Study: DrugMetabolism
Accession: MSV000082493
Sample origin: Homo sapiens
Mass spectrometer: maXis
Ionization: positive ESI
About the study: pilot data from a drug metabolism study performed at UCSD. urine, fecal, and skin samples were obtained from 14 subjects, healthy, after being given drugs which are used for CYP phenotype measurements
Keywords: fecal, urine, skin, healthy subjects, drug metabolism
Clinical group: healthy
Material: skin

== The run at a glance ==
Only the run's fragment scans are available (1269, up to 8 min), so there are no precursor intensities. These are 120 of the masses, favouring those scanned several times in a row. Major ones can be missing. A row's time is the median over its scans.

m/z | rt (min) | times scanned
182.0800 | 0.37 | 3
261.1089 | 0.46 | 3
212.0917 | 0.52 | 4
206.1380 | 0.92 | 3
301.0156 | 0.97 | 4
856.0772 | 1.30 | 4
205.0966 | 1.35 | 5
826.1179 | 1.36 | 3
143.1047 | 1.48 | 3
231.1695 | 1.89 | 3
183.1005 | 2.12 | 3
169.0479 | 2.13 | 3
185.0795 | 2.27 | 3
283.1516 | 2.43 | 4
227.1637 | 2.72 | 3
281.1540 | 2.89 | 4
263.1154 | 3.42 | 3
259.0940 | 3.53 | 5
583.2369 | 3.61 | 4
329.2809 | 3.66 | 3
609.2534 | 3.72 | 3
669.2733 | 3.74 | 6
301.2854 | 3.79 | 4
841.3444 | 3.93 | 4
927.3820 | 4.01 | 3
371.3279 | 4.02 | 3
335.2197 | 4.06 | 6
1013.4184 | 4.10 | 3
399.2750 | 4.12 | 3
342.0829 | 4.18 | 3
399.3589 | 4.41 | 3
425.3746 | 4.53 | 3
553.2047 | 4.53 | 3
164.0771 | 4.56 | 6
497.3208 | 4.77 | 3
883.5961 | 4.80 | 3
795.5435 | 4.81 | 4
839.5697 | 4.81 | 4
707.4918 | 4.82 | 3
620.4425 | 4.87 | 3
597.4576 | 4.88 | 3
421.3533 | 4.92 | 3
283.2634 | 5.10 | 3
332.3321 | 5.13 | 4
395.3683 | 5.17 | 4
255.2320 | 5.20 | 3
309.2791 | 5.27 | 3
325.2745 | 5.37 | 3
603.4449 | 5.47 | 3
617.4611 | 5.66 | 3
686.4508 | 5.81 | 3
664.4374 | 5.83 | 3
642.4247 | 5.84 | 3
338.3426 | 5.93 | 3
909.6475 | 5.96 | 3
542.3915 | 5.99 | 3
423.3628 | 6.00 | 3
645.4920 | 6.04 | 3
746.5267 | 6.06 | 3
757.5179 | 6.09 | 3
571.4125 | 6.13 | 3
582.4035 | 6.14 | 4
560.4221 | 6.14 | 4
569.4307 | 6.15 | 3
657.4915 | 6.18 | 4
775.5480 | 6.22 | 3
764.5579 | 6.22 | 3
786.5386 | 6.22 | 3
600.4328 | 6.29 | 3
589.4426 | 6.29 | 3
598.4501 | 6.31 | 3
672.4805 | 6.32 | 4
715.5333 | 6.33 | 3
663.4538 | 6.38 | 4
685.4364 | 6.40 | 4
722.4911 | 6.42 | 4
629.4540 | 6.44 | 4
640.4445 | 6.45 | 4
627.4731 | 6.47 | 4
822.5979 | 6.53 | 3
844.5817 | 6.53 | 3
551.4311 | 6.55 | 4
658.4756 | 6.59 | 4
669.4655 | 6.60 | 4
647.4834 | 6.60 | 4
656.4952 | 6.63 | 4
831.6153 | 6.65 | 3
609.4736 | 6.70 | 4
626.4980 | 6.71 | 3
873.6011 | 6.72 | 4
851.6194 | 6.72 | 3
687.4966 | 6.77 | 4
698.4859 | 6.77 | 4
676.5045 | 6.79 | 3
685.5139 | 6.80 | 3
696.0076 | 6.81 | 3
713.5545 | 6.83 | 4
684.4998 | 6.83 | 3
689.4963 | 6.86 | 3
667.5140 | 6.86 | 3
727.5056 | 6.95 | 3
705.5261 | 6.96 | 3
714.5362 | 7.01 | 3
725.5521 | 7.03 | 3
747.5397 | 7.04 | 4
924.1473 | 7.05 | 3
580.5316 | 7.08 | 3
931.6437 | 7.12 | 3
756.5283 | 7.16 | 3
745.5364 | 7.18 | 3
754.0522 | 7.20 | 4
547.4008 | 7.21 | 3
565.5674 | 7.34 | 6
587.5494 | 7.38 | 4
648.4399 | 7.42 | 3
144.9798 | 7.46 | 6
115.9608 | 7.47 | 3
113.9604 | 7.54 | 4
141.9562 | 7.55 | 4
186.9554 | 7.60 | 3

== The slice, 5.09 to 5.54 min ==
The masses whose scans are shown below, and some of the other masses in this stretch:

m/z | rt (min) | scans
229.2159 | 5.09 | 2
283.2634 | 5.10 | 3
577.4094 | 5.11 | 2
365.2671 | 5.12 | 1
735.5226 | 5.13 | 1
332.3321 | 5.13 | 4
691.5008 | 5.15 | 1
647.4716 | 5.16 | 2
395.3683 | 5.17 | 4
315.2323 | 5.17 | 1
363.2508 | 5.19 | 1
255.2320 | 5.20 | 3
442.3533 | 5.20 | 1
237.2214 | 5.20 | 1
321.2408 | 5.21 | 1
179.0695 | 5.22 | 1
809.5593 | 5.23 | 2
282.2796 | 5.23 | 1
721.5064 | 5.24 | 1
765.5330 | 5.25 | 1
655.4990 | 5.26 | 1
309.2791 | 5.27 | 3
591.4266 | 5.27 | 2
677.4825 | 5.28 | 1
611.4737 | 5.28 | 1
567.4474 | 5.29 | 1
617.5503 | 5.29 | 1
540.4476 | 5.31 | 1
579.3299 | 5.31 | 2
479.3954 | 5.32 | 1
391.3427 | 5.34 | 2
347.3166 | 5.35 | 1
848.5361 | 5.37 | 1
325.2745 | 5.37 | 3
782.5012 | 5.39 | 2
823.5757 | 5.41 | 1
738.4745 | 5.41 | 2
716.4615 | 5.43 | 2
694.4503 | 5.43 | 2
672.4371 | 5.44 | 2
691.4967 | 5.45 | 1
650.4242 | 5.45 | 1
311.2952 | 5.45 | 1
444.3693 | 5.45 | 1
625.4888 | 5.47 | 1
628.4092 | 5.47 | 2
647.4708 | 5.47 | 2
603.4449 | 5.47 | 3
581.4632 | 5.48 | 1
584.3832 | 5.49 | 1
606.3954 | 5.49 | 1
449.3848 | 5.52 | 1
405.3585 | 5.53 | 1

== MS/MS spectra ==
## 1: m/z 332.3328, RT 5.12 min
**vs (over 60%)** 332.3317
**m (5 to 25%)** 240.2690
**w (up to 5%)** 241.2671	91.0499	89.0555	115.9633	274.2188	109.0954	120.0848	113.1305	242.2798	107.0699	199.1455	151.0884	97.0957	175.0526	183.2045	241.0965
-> Likely Benzyl-dimethyl-tetradecylammonium, CCCCCCCCCCCCCC[N+](C)(C)Cc1ccccc1 or a close isomer (C23H42N, [M]+). Estimated probability 0.81. Class: Benzene and substituted derivatives. A better scan would help confirm this.
Possible structures for C23H42N [M]+ (probability):
Benzyl-dimethyl-tetradecylammonium, CCCCCCCCCCCCCC[N+](C)(C)Cc1ccccc1 31%
benzyl-dodecyl-diethylazanium, CCCCCCCCCCCC[N+](CC)(CC)Cc1ccccc1 3%
other 66%
Annotated peaks:
332.3317 precursor
240.2690 C16H34N+ (loss of C7H8)
113.1305 C8H17+

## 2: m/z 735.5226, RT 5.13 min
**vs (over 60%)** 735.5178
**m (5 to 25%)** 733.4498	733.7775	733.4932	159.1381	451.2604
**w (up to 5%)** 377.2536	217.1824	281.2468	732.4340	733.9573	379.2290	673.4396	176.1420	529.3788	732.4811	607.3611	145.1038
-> Best ion formula, uncertain: C37H76NaO12+. Another ion of the same compound would help confirm this.

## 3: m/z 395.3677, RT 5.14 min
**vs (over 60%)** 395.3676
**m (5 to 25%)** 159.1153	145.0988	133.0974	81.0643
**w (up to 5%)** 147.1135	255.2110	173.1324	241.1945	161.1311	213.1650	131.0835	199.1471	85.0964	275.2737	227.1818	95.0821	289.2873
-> Best ion formula, uncertain: C29H47+.

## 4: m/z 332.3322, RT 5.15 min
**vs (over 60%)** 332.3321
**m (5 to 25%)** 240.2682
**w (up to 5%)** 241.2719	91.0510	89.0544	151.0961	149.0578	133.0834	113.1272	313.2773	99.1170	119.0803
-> Benzyl-dimethyl-tetradecylammonium, CCCCCCCCCCCCCC[N+](C)(C)Cc1ccccc1 or a close isomer (C23H42N, [M]+). Estimated probability 0.91. Class: Benzene and substituted derivatives. A better scan would help confirm this.
Possible structures for C23H42N [M]+ (probability):
Benzyl-dimethyl-tetradecylammonium, CCCCCCCCCCCCCC[N+](C)(C)Cc1ccccc1 42%
benzyl-dodecyl-diethylazanium, CCCCCCCCCCCC[N+](CC)(CC)Cc1ccccc1 3%
other 55%
Annotated peaks:
332.3321 precursor
240.2682 C16H34N+ (loss of C7H8)

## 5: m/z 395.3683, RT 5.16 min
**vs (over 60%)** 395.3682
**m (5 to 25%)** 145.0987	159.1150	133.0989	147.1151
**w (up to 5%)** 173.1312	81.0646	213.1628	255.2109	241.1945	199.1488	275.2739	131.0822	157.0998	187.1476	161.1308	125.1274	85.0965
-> Best ion formula, uncertain: C29H47+. Estimated probability 0.88. Class: Steroids and steroid derivatives.
Possible structures (probability):
Ikshusterol, CCC(CCC(C)C1CCC2C3C(O)C=C4CC(O)CCC4(C)C3CCC12C)C(C)C as [M+H-2H2O]+ 19%
Stigmast-4-ene-3,6-diol, CCC(CCC(C)C1CCC2C3CC(O)C4=CC(O)CCC4(C)C3CCC12C)C(C)C as [M+H-2H2O]+ 4%
CCC(CCC(C)C1CCC2C3C=CC4=CC=CCC4(C)C3CCC12C)C(C)C as [M+H]+ 4%
other 73%
Annotated peaks:
395.3682 precursor
275.2739 C20H35+
255.2109 C19H27+
241.1945 C18H25+
213.1628 C16H21+
199.1488 C15H19+
187.1476 C14H19+
173.1312 C13H17+
161.1308 C12H17+
159.1150 C12H15+
157.0998 C12H13+
147.1151 C11H15+
133.0989 C10H13+

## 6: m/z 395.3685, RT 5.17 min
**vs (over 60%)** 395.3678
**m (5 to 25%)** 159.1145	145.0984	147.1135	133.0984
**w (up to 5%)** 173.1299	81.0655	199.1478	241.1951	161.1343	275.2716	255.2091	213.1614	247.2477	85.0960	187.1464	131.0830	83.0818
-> Best ion formula, uncertain: C29H47+. A better scan would help confirm this.

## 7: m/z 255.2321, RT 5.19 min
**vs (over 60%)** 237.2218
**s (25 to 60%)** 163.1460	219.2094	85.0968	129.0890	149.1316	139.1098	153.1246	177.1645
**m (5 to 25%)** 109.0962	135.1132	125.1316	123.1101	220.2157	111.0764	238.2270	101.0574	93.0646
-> The ion is C16H31O2+. A better scan would help confirm this. Much of the strong signal is not assigned to this ion.

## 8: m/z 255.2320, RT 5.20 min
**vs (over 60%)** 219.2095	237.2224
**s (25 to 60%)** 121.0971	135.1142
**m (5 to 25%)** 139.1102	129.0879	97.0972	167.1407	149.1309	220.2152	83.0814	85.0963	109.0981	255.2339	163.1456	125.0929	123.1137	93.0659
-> The ion is C16H31O2+. A better scan would help confirm this.

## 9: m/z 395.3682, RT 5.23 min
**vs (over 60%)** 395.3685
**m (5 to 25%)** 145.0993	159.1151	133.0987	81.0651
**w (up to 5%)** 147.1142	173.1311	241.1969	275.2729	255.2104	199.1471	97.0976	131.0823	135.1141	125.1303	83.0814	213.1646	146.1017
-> Best ion formula, uncertain: C29H47+. Estimated probability 0.88. Class: Steroids and steroid derivatives.
Possible structures (probability):
Ikshusterol, CCC(CCC(C)C1CCC2C3C(O)C=C4CC(O)CCC4(C)C3CCC12C)C(C)C as [M+H-2H2O]+ 19%
Stigmast-4-ene-3,6-diol, CCC(CCC(C)C1CCC2C3CC(O)C4=CC(O)CCC4(C)C3CCC12C)C(C)C as [M+H-2H2O]+ 4%
CCC(CCC(C)C1CCC2C3C=CC4=CC=CCC4(C)C3CCC12C)C(C)C as [M+H]+ 4%
other 73%
Annotated peaks:
395.3685 precursor
275.2729 C20H35+
255.2104 C19H27+
213.1646 C16H21+
199.1471 C15H19+
173.1311 C13H17+
159.1151 C12H15+
145.0993 C11H13+
125.1303 C9H17+

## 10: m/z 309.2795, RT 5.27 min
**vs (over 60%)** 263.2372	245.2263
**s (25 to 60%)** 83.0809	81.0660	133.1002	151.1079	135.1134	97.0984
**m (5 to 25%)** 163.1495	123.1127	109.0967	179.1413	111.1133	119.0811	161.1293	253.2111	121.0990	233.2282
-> The ion is C20H37O2+. A better scan would help confirm this. Much of the strong signal is not assigned to this ion.

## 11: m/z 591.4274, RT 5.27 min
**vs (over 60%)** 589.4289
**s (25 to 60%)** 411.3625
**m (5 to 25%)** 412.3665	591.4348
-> Best ion formula, uncertain: C35H59O7+. Much of the strong signal is not assigned to this ion.

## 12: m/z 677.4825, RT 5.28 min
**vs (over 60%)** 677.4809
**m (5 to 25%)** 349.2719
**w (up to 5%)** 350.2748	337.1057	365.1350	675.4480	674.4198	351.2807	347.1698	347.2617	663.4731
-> Best ion formula, uncertain: C34H70NaO11+. Another ion of the same compound would help confirm this. Estimated probability 0.72.

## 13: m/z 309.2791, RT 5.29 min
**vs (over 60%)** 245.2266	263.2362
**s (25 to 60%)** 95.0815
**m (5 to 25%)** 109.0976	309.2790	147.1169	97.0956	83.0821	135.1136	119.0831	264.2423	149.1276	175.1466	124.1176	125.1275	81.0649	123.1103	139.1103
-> The ion is C20H37O2+. A better scan would help confirm this.

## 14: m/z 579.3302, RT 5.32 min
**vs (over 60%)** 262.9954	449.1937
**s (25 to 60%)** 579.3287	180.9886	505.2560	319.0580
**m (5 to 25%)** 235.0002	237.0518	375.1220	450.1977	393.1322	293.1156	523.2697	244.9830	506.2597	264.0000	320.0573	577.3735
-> Best ion formula, uncertain: C28H52O10P+. Estimated probability 0.67.
Annotated peaks:
579.3287 precursor
523.2697 C24H44O10P+ (loss of C4H8)
505.2560 C24H42O9P+ (loss of C4H10O)
449.1937 C20H34O9P+
393.1322 C16H26O9P+
244.9830 C8H6O7P+
180.9886 C4H6O6P+

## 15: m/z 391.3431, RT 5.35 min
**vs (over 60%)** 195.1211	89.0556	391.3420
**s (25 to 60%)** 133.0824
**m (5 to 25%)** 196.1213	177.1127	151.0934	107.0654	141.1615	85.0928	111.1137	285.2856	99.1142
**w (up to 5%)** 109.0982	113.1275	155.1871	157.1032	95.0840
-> Best ion formula, uncertain: C22H47O5+. A better scan would help confirm this.

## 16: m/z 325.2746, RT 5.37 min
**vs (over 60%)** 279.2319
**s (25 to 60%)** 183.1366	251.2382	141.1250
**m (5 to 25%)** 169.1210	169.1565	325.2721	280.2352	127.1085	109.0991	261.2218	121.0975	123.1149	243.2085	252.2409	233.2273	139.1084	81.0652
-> Tentatively the lipid FA 18:2;O ethyl ester (C20H36O3, [M+H]+). Estimated probability 0.51.
Annotated peaks:
325.2721 precursor
279.2319 C18H31O2+ (loss of C2H6O)
261.2218 C18H29O+
251.2382 C17H31O+ (loss of C3H6O2)
243.2085 C18H27+
233.2273 C17H29+ (loss of C3H8O3)
183.1366 C11H19O2+
169.1565 C11H21O+
169.1210 C10H17O2+
123.1149 C9H15+
109.0991 C8H13+

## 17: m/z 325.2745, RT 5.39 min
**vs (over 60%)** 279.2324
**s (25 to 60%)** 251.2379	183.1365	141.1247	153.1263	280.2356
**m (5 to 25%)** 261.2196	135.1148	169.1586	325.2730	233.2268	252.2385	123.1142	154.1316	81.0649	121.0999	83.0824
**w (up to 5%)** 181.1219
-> C20H37O3+; most likely C20H36O3 as [M+H]+. No structure assigned. Estimated probability 0.88.
Annotated peaks:
325.2730 precursor
279.2324 C18H31O2+ (loss of C2H6O)
261.2196 C18H29O+
251.2379 C17H31O+ (loss of C3H6O2)
233.2268 C17H29+ (loss of C3H8O3)
183.1365 C11H19O2+
181.1219 C11H17O2+
169.1586 C11H21O+
153.1263 C10H17O+
135.1148 C10H15+
121.0999 C9H13+

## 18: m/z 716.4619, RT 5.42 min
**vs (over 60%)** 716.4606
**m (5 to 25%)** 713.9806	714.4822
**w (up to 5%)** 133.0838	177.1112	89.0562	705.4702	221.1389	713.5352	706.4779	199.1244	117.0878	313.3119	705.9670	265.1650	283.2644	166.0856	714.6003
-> Best ion formula, uncertain: C34H70NO12S+. A better scan would help confirm this.

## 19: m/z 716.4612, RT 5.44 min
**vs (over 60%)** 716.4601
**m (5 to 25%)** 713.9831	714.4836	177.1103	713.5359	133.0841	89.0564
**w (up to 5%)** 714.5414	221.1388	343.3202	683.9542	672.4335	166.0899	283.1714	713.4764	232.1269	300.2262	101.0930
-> Best ion formula, uncertain: C34H70NO12S+.

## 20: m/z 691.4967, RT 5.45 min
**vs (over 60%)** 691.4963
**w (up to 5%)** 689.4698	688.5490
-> Best ion formula, uncertain: C35H72NaO11+. Another ion of the same compound would help confirm this.

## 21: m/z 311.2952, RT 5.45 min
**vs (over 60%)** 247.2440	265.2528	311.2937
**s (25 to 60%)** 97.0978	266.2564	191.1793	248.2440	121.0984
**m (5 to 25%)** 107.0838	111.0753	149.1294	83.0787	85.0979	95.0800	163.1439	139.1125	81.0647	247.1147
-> The ion is C20H39O2+.

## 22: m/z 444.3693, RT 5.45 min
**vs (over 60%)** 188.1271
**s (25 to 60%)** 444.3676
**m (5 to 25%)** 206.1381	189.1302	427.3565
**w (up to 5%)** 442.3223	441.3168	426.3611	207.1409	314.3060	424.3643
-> Best ion formula, uncertain: C25H50NO5+. A better scan would help confirm this. Estimated probability 0.78.
Annotated peaks:
444.3676 precursor
206.1381 C9H20NO4+
188.1271 C9H18NO3+

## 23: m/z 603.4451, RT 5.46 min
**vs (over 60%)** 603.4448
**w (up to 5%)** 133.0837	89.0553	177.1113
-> C31H64NaO9+; most likely C31H64O9 as [M+Na]+. No structure assigned. Another ion of the same compound would help confirm this. Estimated probability 0.90.

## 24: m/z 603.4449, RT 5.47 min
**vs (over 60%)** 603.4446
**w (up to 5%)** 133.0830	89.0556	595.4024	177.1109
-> The ion is C31H64NaO9+. Another ion of the same compound would help confirm this.

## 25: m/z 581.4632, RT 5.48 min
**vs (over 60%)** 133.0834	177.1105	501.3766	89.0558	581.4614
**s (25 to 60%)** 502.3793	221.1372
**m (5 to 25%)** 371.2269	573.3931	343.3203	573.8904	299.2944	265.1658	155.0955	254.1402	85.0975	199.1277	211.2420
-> Elutes with scan 23, and the two masses fit one molecule, C31H64O9, as [M+Na]+ there and [M+H]+ here. So this ion is probably C31H65O9+.
Possible structures for C31H64O9 [M+H]+ (probability):
CCCCCCCCCCCCCCCOCCOCCOCCOCCOCCOCCOCCOCCO 31%
other 69%
Annotated peaks:
581.4614 precursor
501.3766 C28H53O7+
371.2269 C16H35O9+
343.3203 C21H43O3+
299.2944 C19H39O2+
265.1658 C12H25O6+
211.2420 C15H31+

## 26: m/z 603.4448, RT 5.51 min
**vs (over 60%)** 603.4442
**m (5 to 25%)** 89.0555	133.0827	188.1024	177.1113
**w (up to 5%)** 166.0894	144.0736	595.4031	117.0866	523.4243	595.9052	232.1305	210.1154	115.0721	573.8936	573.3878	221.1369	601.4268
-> The ion is C31H64NaO9+. Another ion of the same compound would help confirm this.

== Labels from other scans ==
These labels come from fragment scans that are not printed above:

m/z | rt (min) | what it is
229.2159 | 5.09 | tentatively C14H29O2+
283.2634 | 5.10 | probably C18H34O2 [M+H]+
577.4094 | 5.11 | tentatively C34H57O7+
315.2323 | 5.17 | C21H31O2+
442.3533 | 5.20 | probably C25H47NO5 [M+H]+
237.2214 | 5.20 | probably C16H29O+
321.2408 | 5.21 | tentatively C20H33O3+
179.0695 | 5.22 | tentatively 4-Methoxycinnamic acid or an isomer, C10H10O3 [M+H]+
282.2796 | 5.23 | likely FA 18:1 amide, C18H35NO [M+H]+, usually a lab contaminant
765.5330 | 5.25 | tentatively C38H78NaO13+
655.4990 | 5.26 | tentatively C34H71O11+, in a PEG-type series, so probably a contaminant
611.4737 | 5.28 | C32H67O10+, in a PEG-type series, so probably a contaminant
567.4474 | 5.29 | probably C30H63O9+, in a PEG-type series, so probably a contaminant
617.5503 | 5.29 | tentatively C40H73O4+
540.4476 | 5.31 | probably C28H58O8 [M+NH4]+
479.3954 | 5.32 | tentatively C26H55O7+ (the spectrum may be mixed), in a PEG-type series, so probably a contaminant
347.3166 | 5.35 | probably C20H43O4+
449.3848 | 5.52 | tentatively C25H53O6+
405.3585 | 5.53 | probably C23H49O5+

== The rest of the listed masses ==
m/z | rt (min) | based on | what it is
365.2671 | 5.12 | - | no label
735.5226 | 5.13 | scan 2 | tentatively C37H76NaO12+
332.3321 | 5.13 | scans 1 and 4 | likely Benzyl-dimethyl-tetradecylammonium or an isomer, C23H42N [M]+, usually a lab contaminant
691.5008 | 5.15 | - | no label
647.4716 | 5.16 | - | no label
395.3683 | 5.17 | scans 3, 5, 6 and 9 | tentatively C29H47+
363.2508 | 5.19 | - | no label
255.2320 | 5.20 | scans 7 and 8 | probably C16H31O2+ (the spectrum may be mixed)
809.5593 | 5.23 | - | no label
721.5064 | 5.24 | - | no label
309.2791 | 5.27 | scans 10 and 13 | probably C20H37O2+ (the spectrum may be mixed)
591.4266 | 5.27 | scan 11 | tentatively C35H59O7+ (the spectrum may be mixed)
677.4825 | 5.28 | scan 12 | tentatively C34H70NaO11+
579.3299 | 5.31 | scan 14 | tentatively C28H52O10P+
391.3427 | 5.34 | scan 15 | tentatively C22H47O5+
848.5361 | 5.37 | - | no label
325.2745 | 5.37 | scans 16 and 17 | tentatively FA 18:2;O ethyl ester, C20H36O3 [M+H]+
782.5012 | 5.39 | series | likely a PEG-type polymer or detergent, one of a series with steps of C2H4O
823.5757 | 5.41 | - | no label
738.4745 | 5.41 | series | likely a PEG-type polymer or detergent, one of a series with steps of C2H4O
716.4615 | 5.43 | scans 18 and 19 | tentatively C34H70NO12S+, in a PEG-type series, so probably a contaminant
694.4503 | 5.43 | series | likely a PEG-type polymer or detergent, one of a series with steps of C2H4O
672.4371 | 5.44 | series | likely a PEG-type polymer or detergent, one of a series with steps of C2H4O
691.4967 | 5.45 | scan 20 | tentatively C35H72NaO11+
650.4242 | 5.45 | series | likely a PEG-type polymer or detergent, one of a series with steps of C2H4O
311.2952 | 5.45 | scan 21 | probably C20H39O2+
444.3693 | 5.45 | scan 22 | tentatively C25H50NO5+
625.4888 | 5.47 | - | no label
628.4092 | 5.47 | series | likely a PEG-type polymer or detergent, one of a series with steps of C2H4O
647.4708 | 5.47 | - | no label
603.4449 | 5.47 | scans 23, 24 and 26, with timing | probably [M+Na]+ of the molecule that gives 581.4632 (C31H64O9)
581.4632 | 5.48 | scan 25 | probably C31H64O9 [M+H]+
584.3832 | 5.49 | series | likely a PEG-type polymer or detergent, one of a series with steps of C2H4O
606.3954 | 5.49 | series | likely a PEG-type polymer or detergent, one of a series with steps of C2H4O

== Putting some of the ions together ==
- At 5.48 min, 2 masses probably come from one molecule, C31H64O9: 581.4632 [M+H]+ and 603.4449 [M+Na]+.